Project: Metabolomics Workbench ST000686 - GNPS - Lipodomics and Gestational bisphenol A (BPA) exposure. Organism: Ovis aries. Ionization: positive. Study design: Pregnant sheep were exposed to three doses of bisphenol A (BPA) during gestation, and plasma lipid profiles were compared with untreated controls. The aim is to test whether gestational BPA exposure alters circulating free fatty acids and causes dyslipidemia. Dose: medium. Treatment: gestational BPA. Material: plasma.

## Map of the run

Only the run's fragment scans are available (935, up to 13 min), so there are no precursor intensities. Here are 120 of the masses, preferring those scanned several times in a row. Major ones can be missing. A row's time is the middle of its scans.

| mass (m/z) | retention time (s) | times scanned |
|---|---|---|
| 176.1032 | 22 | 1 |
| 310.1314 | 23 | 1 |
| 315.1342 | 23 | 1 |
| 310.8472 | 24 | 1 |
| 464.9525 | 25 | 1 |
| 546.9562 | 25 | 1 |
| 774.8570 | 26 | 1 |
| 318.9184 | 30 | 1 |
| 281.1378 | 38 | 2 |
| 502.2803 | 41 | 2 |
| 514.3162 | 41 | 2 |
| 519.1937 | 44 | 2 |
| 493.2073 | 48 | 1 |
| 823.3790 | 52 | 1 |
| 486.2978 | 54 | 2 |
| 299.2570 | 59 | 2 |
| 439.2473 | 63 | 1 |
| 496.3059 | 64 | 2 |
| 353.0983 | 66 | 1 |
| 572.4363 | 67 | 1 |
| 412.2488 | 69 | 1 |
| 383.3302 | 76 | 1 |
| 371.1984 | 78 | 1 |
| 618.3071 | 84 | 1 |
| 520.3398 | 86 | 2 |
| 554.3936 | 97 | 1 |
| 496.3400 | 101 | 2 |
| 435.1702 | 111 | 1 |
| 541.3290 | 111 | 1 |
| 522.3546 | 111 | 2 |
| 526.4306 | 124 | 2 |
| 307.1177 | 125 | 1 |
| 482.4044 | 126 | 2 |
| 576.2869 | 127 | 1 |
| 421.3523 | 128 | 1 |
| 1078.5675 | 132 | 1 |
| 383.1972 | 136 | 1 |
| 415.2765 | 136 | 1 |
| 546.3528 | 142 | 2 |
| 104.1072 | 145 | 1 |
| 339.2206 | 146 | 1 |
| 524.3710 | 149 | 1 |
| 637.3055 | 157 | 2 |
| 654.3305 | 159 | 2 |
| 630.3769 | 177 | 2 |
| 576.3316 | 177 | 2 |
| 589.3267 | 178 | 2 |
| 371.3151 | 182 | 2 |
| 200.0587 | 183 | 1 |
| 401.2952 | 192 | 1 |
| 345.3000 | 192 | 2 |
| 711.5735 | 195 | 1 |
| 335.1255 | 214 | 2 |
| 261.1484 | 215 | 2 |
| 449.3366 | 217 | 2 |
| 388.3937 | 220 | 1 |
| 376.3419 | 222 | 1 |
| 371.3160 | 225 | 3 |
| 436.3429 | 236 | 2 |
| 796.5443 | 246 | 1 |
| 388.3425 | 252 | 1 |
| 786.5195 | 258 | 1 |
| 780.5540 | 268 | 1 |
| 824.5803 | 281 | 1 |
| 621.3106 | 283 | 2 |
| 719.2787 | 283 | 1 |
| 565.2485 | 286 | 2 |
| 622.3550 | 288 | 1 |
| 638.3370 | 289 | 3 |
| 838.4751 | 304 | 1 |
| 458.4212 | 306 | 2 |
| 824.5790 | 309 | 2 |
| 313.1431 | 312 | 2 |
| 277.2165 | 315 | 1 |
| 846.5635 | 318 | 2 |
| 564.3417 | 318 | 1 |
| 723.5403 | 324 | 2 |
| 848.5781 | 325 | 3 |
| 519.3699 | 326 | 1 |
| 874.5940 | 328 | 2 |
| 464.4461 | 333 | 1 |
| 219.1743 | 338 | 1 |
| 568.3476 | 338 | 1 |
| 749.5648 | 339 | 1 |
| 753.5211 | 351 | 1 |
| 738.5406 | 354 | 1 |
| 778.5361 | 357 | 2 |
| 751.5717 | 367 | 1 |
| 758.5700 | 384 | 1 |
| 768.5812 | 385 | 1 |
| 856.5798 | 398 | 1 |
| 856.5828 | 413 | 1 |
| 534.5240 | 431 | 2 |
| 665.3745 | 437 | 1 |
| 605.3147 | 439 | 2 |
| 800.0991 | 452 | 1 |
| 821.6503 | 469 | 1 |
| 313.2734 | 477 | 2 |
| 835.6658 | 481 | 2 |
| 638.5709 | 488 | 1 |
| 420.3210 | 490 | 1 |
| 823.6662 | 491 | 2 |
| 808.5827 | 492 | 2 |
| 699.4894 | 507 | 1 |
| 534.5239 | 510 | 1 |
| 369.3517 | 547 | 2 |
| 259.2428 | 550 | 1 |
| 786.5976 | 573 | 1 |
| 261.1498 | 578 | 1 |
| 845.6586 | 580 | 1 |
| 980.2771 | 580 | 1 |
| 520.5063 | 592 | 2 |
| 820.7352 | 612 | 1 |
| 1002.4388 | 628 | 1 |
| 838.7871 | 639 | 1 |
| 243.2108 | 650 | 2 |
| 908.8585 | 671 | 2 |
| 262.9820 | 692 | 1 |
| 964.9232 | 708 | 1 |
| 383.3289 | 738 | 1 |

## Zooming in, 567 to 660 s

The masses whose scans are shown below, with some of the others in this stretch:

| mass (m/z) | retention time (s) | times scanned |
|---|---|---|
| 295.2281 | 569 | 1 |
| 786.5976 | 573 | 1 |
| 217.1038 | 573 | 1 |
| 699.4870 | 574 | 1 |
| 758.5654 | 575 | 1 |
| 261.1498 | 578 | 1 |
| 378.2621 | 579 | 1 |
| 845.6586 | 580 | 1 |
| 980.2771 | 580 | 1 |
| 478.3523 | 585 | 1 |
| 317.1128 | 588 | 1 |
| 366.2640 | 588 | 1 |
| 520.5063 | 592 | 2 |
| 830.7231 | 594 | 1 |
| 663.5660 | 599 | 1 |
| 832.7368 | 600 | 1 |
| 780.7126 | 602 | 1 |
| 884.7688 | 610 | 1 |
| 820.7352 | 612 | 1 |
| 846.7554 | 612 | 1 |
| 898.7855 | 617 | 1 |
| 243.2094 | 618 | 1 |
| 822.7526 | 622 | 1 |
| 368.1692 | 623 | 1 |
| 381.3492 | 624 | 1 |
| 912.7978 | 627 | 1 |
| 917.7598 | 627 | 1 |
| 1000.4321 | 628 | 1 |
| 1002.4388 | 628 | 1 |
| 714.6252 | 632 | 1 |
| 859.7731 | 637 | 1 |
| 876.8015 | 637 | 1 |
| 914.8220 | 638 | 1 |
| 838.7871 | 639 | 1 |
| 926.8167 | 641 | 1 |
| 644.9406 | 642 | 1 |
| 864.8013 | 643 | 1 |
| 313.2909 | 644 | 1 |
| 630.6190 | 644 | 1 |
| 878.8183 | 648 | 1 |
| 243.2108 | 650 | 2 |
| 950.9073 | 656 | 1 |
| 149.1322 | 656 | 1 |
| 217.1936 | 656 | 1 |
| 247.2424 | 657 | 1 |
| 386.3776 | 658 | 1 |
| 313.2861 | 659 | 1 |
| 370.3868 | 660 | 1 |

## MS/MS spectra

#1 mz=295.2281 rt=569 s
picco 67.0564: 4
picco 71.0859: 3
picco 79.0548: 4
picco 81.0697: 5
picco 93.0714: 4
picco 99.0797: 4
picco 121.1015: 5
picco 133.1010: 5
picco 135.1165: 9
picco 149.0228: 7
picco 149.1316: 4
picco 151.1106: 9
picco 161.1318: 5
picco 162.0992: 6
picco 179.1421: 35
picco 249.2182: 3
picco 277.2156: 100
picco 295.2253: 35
Composition C18H31O3+; not identified further.
Annotated peaks: 81.0697 C6H9+; 121.1015 C9H13+; 133.1010 C10H13+; 135.1165 C10H15+; 149.1316 C11H17+; 161.1318 C12H17+; 179.1421 C12H19O+; 277.2156 C18H29O2+ loss of H2O; 295.2253 C18H31O3+ (precursor)

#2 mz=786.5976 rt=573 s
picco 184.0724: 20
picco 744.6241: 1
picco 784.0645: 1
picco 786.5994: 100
Composition C44H85NO8P+; not identified further. Class: Glycerophospholipids.
Annotated peaks: 184.0724 C5H15NO4P+; 786.5994 C44H85NO8P+ (precursor)

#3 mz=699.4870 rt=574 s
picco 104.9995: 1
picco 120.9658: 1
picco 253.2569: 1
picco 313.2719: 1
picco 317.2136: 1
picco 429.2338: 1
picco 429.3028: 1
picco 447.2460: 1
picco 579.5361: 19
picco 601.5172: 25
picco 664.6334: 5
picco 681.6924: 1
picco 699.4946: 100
Ion C37H73NaO8P+, likely [M+Na]+ of C37H73O8P; structure open. Class: Glycerophospholipids.
Annotated peaks: 447.2460 C20H41NaO7P+; 579.5361 C35H72NaO4+; 601.5172 C37H70NaO4+ loss of H3PO4; 699.4946 C37H73NaO8P+ (precursor)

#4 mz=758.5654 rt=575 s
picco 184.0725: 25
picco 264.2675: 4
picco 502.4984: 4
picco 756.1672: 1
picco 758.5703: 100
Ion C42H81NO8P+, likely [M+H]+ of C42H80NO8P; structure open.
Annotated peaks: 184.0725 C5H15NO4P+; 264.2675 C18H34N+; 502.4984 C34H64NO+; 758.5703 C42H81NO8P+ (precursor)

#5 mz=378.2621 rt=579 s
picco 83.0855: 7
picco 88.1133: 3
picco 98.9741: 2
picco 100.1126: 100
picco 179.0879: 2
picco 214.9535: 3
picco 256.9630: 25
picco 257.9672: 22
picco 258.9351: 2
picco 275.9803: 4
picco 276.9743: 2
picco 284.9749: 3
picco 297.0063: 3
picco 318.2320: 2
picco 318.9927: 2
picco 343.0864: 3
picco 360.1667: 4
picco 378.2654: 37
Ion C22H36NO4+, likely [M+H]+ of C22H35NO4; structure open. Class: Benzene and substituted derivatives.
Candidates for C22H35NO4 [M+H]+, with the chance of each: CCCCCCCCOC(=O)c1ccccc1C(=O)OCCN(CC)CC 0.17; other 0.83
Annotated peaks: 83.0855 C6H11+; 100.1126 C6H14N+; 378.2654 C22H36NO4+ (precursor)

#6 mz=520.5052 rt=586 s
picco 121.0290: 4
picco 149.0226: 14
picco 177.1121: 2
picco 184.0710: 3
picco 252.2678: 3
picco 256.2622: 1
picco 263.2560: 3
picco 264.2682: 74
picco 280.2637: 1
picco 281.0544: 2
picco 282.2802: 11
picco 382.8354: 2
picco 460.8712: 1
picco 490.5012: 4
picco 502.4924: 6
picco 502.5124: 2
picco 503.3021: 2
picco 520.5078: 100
Tentatively the lipid Cer 34:1;O2 (C34H67NO3, [M+H-H2O]+).
Annotated peaks: 264.2682 C18H34N+; 282.2802 C18H36NO+; 490.5012 C33H64NO+ loss of CH2O; 520.5078 C34H66NO2+ (precursor)

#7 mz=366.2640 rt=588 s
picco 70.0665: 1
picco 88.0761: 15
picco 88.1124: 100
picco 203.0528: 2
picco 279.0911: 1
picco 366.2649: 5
Tentative formulas, best first: C21H36NO4+ 0.71. Under C21H36NO4+: assigned ions: 88.1124 C5H14N+, 88.0761 C4H10NO+.

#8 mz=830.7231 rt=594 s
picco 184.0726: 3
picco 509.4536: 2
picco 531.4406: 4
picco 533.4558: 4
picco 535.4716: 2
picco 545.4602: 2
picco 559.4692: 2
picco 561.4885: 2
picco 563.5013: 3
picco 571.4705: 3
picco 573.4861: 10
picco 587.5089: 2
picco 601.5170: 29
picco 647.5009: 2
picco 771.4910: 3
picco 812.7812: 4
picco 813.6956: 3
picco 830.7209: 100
triacylglycerol; TG 49:4; C52H92O6; [M+NH4]+.
Annotated peaks: 509.4536 C32H61O4+; 531.4406 C34H59O4+; 533.4558 C34H61O4+; 535.4716 C34H63O4+; 545.4602 C35H61O4+; 559.4692 C36H63O4+; 561.4885 C36H65O4+; 563.5013 C36H67O4+; 571.4705 C37H63O4+; 573.4861 C37H65O4+; 601.5170 C39H69O4+; 813.6956 C52H93O6+ loss of NH3; 830.7209 C52H96NO6+ (precursor)

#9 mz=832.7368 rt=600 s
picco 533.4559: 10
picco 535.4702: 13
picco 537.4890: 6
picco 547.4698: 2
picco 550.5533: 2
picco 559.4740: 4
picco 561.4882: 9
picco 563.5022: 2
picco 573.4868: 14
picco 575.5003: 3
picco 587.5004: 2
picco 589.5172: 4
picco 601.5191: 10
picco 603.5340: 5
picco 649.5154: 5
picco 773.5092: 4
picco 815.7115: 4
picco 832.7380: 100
triacylglycerol; TG 49:3; C52H94O6; [M+NH4]+. Sum composition; the individual chains are not resolved.
Annotated peaks: 533.4559 C34H61O4+; 535.4702 C34H63O4+; 537.4890 C34H65O4+; 547.4698 C35H63O4+; 550.5533 C36H72NO2+; 559.4740 C36H63O4+; 561.4882 C36H65O4+; 563.5022 C36H67O4+; 573.4868 C37H65O4+; 575.5003 C37H67O4+; 587.5004 C38H67O4+; 589.5172 C38H69O4+; 601.5191 C39H69O4+; 603.5340 C39H71O4+; 815.7115 C52H95O6+ loss of NH3; 832.7380 C52H98NO6+ (precursor)

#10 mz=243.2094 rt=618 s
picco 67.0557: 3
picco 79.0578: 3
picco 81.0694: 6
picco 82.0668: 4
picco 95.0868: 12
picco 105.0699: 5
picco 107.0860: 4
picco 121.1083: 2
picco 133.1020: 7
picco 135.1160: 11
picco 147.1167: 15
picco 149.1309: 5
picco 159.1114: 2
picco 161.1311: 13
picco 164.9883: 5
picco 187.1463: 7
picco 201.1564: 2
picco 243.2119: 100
Best ion formula, uncertain: C18H27+. The call may need more than this one scan.

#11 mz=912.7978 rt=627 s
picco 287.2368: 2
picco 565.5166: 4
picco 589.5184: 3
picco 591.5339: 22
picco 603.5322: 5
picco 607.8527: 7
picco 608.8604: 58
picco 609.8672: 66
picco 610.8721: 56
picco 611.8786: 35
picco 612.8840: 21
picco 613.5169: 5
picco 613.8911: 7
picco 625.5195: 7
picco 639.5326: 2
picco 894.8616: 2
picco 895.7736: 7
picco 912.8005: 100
triacylglycerol; TG 55:5; C58H102O6; [M+NH4]+.
Annotated peaks: 565.5166 C36H69O4+; 589.5184 C38H69O4+; 591.5339 C38H71O4+; 603.5322 C39H71O4+; 613.5169 C40H69O4+; 625.5195 C41H69O4+; 895.7736 C58H103O6+ loss of NH3; 912.8005 C58H106NO6+ (precursor)

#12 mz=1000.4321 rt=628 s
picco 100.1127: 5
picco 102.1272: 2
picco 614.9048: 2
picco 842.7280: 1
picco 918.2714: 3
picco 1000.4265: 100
Fragments with one fitting formula: 102.1272 C6H16N+, 100.1127 C6H14N+.

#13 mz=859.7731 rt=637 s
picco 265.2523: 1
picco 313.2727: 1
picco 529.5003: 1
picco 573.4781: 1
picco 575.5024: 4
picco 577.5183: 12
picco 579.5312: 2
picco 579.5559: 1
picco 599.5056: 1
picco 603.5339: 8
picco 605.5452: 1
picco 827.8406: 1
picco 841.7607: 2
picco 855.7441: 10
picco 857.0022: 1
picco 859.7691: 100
Ion C55H103O6+, likely [M+H]+ of C55H102O6; structure open. Class: Glycerolipids.
Annotated peaks: 265.2523 C18H33O+; 313.2727 C19H37O3+; 529.5003 C36H65O2+; 575.5024 C37H67O4+; 577.5183 C37H69O4+; 579.5312 C37H71O4+; 603.5339 C39H71O4+; 841.7607 C55H101O5+ loss of H2O; 859.7691 C55H103O6+ (precursor)

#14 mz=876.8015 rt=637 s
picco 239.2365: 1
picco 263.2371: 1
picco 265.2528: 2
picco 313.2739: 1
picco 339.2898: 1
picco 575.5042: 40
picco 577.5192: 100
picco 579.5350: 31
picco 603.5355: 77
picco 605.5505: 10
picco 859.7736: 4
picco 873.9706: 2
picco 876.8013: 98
Elutes with scan 13, and together they fit one molecule, C55H102O6, as [M+H]+ there and [M+NH4]+ here. [M+NH4]+ of TG 52:2, C55H102O6 (rule-based lipid annotation).
Annotated peaks: 575.5042 C37H67O4+; 577.5192 C37H69O4+; 579.5350 C37H71O4+; 603.5355 C39H71O4+; 605.5505 C39H73O4+; 859.7736 C55H103O6+ loss of NH3; 876.8013 C55H106NO6+ (precursor)

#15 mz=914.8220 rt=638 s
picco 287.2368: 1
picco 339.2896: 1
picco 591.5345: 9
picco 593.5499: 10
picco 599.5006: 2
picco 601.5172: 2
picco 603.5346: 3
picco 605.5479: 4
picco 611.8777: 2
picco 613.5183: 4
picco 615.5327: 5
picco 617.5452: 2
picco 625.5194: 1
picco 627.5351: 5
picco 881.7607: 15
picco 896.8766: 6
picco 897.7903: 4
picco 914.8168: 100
[M+NH4]+ of TG 55:4, C58H104O6 (rule-based lipid annotation).
Annotated peaks: 287.2368 C20H31O+; 339.2896 C21H39O3+; 591.5345 C38H71O4+; 593.5499 C38H73O4+; 599.5006 C39H67O4+; 601.5172 C39H69O4+; 603.5346 C39H71O4+; 605.5479 C39H73O4+; 613.5183 C40H69O4+; 615.5327 C40H71O4+; 627.5351 C41H71O4+; 897.7903 C58H105O6+ loss of NH3; 914.8168 C58H108NO6+ (precursor)

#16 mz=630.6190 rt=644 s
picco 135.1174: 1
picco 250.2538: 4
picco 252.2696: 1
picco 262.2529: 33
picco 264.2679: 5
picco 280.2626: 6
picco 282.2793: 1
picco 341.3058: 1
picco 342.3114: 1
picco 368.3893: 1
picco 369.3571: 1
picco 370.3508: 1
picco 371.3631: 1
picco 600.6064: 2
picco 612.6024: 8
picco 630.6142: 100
Ion C42H80NO2+, likely [M+H-H2O]+ of C42H81NO3; structure open. Class: Fatty Acyls.
Annotated peaks: 250.2538 C17H32N+; 262.2529 C18H32N+; 264.2679 C18H34N+; 280.2626 C18H34NO+; 600.6064 C41H78NO+ loss of CH2O; 630.6142 C42H80NO2+ (precursor)

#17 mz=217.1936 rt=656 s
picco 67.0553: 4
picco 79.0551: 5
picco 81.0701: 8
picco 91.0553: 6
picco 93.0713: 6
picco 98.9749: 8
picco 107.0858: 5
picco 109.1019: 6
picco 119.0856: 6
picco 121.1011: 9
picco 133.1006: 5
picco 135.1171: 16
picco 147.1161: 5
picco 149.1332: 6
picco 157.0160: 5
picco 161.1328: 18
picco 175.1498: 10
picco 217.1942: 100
Composition C16H25+; not identified further.
Annotated peaks: 67.0553 C5H7+; 79.0551 C6H7+; 81.0701 C6H9+; 91.0553 C7H7+; 107.0858 C8H11+; 109.1019 C8H13+; 119.0856 C9H11+ loss of C7H14; 121.1011 C9H13+ loss of C7H12; 133.1006 C10H13+ loss of C6H12; 135.1171 C10H15+ loss of C6H10; 147.1161 C11H15+ loss of C5H10; 149.1332 C11H17+ loss of C5H8; 161.1328 C12H17+ loss of C4H8; 217.1942 C16H25+ (precursor)

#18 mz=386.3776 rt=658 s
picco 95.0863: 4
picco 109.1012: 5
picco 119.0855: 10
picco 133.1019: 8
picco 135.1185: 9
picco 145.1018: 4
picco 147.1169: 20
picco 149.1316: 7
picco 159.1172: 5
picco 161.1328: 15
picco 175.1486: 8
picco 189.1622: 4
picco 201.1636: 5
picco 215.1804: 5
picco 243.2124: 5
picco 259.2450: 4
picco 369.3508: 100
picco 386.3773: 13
Composition C27H48N+; not identified further. Class: Steroids and steroid derivatives.
Annotated peaks: 95.0863 C7H11+; 109.1012 C8H13+; 119.0855 C9H11+; 133.1019 C10H13+; 145.1018 C11H13+; 147.1169 C11H15+; 149.1316 C11H17+; 159.1172 C12H15+; 161.1328 C12H17+; 175.1486 C13H19+; 201.1636 C15H21+; 215.1804 C16H23+; 243.2124 C18H27+; 369.3508 C27H45+ loss of NH3; 386.3773 C27H48N+ (precursor)

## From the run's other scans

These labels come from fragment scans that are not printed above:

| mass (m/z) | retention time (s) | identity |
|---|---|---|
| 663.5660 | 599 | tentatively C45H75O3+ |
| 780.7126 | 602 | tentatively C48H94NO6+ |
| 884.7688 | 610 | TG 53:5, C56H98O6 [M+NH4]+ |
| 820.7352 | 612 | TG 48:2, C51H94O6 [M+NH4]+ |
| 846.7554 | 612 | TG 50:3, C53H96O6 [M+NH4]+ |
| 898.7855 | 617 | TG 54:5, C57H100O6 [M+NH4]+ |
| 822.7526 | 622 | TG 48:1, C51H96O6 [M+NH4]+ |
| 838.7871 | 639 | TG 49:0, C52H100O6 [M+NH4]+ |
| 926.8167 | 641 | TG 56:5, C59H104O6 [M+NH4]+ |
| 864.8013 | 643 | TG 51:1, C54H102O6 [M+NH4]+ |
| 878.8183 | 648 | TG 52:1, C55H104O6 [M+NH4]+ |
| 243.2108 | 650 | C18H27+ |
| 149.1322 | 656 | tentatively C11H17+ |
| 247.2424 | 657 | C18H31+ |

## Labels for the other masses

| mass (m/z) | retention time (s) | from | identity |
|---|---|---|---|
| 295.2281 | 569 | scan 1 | C18H31O3+ |
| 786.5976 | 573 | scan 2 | C44H85NO8P+ |
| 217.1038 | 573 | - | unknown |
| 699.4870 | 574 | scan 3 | probably C37H73O8P [M+Na]+ |
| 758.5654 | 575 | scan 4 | probably C42H80NO8P [M+H]+ |
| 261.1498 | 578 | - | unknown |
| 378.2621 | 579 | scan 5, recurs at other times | probably C22H35NO4 [M+H]+ (perhaps background, or a peak's tail) |
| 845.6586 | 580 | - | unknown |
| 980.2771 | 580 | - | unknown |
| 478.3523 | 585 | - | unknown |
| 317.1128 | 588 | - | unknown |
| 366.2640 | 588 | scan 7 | unknown |
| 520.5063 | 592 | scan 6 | tentatively Cer 34:1;O2, C34H67NO3 [M+H-H2O]+ |
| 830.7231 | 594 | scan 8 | TG 49:4, C52H92O6 [M+NH4]+ |
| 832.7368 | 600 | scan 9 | TG 49:3, C52H94O6 [M+NH4]+ |
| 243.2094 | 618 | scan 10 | tentatively C18H27+ |
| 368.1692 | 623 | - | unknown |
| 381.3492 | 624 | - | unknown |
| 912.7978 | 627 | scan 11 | TG 55:5, C58H102O6 [M+NH4]+ |
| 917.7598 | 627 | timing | probably [M+Na]+ of the molecule that gives 912.7978 (TG 55:5) |
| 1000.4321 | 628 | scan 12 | unknown |
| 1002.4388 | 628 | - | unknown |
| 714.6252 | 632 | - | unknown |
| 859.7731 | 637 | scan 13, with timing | probably [M+H]+ of the molecule that gives 876.8015 (TG 52:2) |
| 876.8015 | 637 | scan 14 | TG 52:2, C55H102O6 [M+NH4]+ |
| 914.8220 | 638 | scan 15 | TG 55:4, C58H104O6 [M+NH4]+ |
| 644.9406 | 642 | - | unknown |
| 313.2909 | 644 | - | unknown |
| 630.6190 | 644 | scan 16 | probably C42H81NO3 [M+H-H2O]+ |
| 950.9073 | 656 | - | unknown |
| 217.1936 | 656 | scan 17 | C16H25+ |
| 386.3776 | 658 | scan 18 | C27H48N+ |
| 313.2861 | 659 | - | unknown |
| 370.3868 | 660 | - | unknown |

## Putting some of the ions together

- At 627 s, 2 masses probably come from one molecule, TG 55:5 (C58H102O6): 912.7978 [M+NH4]+ and 917.7598 [M+Na]+.
- At 637 s, 2 masses probably come from one molecule, TG 52:2 (C55H102O6): 876.8015 [M+NH4]+ and 859.7731 [M+H]+.